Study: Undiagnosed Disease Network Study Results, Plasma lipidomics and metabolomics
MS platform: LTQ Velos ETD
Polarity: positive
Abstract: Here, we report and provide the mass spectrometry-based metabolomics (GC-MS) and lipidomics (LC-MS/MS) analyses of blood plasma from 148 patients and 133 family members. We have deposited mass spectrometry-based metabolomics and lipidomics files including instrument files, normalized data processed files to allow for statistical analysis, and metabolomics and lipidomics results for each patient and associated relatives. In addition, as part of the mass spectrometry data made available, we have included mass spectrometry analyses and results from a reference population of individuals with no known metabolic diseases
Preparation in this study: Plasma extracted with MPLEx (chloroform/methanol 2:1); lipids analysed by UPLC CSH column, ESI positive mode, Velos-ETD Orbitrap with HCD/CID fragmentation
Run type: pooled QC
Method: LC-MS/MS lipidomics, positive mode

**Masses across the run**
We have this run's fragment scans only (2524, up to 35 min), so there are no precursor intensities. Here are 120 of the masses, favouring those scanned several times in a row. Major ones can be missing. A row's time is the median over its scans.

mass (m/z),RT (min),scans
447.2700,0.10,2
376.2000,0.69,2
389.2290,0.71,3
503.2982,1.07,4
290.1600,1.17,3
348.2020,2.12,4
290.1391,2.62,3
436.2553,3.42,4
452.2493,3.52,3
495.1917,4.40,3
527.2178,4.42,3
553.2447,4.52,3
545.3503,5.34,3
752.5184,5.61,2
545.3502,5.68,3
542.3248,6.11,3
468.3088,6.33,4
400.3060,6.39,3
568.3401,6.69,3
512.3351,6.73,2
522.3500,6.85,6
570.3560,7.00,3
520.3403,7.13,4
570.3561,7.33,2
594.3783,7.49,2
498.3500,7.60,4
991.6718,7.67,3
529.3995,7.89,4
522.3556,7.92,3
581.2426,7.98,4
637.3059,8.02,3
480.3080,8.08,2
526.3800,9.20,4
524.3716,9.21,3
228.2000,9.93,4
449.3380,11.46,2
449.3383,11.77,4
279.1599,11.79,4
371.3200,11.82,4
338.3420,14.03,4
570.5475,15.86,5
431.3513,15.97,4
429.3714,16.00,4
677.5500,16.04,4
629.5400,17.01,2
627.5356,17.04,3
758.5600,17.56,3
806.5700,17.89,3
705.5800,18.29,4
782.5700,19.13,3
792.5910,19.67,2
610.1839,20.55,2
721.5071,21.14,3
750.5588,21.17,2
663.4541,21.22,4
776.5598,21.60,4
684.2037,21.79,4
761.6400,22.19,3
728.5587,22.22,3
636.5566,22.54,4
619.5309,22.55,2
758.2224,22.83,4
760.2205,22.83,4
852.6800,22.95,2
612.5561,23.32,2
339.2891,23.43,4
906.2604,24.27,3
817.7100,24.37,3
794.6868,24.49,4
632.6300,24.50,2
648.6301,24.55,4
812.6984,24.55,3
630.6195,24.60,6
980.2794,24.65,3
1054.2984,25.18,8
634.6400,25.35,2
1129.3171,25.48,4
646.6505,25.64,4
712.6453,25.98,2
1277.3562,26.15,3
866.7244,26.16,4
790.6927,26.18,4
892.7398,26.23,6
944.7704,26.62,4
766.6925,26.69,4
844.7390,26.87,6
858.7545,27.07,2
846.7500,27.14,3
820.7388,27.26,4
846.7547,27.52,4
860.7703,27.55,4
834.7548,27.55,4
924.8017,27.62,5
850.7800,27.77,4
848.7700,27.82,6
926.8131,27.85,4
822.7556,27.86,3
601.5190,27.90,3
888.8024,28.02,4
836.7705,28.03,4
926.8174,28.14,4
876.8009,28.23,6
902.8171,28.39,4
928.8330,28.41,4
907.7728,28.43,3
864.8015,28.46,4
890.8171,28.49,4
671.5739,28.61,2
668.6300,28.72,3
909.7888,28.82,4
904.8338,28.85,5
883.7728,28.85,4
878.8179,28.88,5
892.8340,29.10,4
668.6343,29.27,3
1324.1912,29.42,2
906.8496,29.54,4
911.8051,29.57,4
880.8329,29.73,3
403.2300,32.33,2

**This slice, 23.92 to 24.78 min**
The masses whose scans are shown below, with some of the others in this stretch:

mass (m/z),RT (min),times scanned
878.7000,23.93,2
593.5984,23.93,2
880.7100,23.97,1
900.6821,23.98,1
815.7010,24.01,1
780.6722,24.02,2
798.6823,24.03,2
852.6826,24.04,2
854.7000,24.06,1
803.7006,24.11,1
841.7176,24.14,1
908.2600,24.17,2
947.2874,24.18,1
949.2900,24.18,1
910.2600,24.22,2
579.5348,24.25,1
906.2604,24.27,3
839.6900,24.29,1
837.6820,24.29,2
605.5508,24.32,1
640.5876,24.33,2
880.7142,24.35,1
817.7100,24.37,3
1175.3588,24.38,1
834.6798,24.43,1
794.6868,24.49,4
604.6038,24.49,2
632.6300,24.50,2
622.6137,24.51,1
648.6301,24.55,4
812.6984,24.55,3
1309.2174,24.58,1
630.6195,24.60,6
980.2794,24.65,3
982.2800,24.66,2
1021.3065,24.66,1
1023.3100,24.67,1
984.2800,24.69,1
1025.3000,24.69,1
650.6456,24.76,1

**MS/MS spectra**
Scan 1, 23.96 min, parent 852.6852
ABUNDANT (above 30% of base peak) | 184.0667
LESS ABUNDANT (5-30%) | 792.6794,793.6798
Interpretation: Tentative composition C50H95NO7P+.

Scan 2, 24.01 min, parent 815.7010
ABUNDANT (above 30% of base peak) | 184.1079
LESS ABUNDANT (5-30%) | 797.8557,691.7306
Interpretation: Tentative composition C47H96N2O6P+.

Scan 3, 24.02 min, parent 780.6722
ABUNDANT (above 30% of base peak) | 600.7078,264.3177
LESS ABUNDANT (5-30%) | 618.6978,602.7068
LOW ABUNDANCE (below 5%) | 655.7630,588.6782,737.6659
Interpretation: Tentative composition C47H90NO7+. Much of the strong signal is not assigned to this ion.

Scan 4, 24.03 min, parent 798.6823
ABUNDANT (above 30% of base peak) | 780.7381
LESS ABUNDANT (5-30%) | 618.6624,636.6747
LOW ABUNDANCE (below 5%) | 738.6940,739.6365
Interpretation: Tentative composition C47H92NO8+. A better scan would help confirm this.

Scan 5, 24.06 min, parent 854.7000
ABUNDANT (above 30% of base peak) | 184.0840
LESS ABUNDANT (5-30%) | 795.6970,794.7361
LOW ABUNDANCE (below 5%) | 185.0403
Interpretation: Tentative composition C50H97NO7P+. A better scan would help confirm this. Much of the strong signal is not assigned to this ion.

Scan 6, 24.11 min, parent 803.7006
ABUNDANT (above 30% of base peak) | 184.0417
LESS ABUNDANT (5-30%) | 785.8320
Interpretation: Tentative composition C46H96N2O6P+. Much of the strong signal is not assigned to this ion.

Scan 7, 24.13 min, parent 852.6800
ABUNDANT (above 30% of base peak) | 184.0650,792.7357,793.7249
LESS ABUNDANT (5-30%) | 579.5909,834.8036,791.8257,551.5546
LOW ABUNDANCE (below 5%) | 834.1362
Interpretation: Tentative composition C50H95NO7P+. A better scan would help confirm this.

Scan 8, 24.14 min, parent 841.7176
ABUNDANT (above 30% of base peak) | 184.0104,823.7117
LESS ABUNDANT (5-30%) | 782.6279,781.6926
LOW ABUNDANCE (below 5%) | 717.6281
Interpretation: Tentative composition C49H98N2O6P+. A better scan would help confirm this.

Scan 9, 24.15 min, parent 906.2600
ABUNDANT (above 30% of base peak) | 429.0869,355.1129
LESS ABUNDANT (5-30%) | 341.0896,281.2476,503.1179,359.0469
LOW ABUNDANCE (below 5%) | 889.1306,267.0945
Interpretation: Reads as siloxane background ion. A better scan would help confirm this.

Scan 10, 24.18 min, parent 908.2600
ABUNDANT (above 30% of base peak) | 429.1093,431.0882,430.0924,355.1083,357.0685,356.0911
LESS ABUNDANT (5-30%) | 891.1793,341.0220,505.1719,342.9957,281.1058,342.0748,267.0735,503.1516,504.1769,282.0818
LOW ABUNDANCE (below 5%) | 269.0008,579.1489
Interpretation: Reads as siloxane background ion. A better scan would help confirm this.

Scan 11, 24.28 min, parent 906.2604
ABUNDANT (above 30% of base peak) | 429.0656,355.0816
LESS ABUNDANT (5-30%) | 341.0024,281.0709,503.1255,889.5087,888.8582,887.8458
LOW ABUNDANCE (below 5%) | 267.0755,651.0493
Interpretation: Reads as siloxane background ion. A better scan would help confirm this.

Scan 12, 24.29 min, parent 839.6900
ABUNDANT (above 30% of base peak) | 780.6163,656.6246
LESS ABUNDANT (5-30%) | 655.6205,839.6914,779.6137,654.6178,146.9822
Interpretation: A weak lead: SM 42:1;O2, C47H95N2O6P, [M+Na]+. The selected precursor is its M+2 isotope peak.

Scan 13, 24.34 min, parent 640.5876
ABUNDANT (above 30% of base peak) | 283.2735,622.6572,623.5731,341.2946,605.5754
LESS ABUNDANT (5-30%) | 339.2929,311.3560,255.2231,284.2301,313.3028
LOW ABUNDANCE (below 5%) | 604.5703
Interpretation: The ion is C39H78NO5+.

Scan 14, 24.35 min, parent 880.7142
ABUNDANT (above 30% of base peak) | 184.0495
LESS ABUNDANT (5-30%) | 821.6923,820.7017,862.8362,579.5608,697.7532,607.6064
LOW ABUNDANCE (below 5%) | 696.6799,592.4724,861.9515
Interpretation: Tentative composition C52H99NO7P+. A better scan would help confirm this.
Peak formulas, by exact mass: 592.4724 C32H67NO6P+

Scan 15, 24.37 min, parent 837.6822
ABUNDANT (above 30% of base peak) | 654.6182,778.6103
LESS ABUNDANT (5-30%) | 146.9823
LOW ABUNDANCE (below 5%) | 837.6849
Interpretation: Likely the lipid SM 42:1;O2 (C47H95N2O6P, [M+Na]+).
Peak formulas, by exact mass: 146.9823 C2H5NaO4P+; 778.6103 C44H86NNaO6P+ (loss of C3H9N); 837.6849 C47H95N2NaO6P+ precursor

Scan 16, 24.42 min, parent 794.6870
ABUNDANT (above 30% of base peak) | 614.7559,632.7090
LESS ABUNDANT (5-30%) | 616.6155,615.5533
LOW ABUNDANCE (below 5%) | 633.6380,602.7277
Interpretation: The ion is C48H92NO7+. A better scan would help confirm this. Much of the strong signal is not assigned to this ion.

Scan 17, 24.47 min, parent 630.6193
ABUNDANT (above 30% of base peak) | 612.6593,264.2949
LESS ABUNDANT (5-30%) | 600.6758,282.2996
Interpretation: The ion is C42H80NO2+. A better scan would help confirm this. Much of the strong signal is not assigned to this ion.

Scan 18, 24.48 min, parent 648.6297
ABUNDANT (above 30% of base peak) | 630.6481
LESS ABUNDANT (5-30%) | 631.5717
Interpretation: Tentative composition C42H82NO3+. A better scan would help confirm this. Much of the strong signal is not assigned to this ion.

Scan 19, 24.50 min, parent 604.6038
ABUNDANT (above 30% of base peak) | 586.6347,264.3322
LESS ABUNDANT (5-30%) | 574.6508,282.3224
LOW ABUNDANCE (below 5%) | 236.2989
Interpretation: The ion is C40H78NO2+. A better scan would help confirm this. Much of the strong signal is not assigned to this ion.

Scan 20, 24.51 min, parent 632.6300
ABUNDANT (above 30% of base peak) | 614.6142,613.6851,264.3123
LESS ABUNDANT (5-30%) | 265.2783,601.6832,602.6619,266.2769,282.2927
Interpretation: Reads as inorganic or metal-containing ion.

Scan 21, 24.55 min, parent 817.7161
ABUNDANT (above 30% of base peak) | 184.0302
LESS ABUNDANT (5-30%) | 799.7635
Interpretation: The ion is C47H98N2O6P+. A better scan would help confirm this.

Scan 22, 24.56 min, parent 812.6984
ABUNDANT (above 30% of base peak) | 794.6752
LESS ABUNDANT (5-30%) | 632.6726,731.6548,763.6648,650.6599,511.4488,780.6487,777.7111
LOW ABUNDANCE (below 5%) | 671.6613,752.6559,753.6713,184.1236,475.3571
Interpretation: The ion is C48H94NO8+. A better scan would help confirm this.

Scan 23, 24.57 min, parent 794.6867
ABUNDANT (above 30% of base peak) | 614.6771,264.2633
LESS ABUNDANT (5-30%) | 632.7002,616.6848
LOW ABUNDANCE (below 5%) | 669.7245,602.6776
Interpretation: Tentative composition C48H92NO7+. A better scan would help confirm this.

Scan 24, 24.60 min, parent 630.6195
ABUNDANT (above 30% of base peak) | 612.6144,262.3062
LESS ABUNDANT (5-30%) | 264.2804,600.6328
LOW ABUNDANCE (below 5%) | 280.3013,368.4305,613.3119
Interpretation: Tentative composition C42H80NO2+. A better scan would help confirm this.

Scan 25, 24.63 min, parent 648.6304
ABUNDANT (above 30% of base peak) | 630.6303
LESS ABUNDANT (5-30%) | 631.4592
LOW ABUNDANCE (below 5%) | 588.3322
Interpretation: The ion is C42H82NO3+. A better scan would help confirm this. Much of the strong signal is not assigned to this ion.

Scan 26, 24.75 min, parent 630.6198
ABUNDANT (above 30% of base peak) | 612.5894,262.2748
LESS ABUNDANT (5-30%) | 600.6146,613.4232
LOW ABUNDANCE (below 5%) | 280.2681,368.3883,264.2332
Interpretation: Tentative composition C42H80NO2+. A better scan would help confirm this.

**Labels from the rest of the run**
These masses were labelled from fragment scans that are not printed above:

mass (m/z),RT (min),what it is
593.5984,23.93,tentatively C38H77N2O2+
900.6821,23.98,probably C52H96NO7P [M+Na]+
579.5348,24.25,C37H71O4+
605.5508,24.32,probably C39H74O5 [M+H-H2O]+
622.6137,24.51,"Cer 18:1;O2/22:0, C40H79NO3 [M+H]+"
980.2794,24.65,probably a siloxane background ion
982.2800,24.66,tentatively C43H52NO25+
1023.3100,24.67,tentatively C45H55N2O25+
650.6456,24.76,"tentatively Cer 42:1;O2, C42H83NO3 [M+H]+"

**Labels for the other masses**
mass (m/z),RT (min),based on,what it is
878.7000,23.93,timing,probably [M+H]+ of the molecule that gives 900.6821 (C52H96NO7P)
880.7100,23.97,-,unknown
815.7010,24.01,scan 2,tentatively C47H96N2O6P+
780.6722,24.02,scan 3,tentatively C47H90NO7+ (the spectrum may be mixed)
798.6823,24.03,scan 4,tentatively C47H92NO8+
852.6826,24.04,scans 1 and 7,tentatively C50H95NO7P+
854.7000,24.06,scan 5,tentatively C50H97NO7P+ (the spectrum may be mixed)
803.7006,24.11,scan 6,tentatively C46H96N2O6P+ (the spectrum may be mixed)
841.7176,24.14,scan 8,tentatively C49H98N2O6P+
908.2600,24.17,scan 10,probably a siloxane background ion
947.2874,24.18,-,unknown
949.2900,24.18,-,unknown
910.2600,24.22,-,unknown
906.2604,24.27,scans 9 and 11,probably a siloxane background ion
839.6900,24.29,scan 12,perhaps an isotope peak of C47H95N2NaO6P+
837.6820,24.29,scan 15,"likely SM 42:1;O2, C47H95N2O6P [M+Na]+"
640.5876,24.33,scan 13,probably C39H78NO5+
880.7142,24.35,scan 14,tentatively C52H99NO7P+
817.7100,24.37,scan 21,probably C47H98N2O6P+
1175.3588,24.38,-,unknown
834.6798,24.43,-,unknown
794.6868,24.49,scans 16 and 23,probably C48H92NO7+ (the spectrum may be mixed)
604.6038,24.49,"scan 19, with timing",probably [M+H-H2O]+ of the molecule that gives 622.6137 (Cer 18:1;O2/22:0)
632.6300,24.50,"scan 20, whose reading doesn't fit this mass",unknown
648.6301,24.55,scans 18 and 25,tentatively C42H82NO3+ (the spectrum may be mixed)
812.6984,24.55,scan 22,probably C48H94NO8+
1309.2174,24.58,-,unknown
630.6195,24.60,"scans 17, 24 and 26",probably C42H80NO2+ (the spectrum may be mixed)
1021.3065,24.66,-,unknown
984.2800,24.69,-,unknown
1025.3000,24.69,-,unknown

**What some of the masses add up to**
- At 23.98 min, 2 masses probably come from one molecule, C52H96NO7P: 900.6821 [M+Na]+ and 878.7000 [M+H]+.
- At 24.51 min, 2 masses probably come from one molecule, Cer 18:1;O2/22:0 (C40H79NO3): 622.6137 [M+H]+ and 604.6038 [M+H-H2O]+.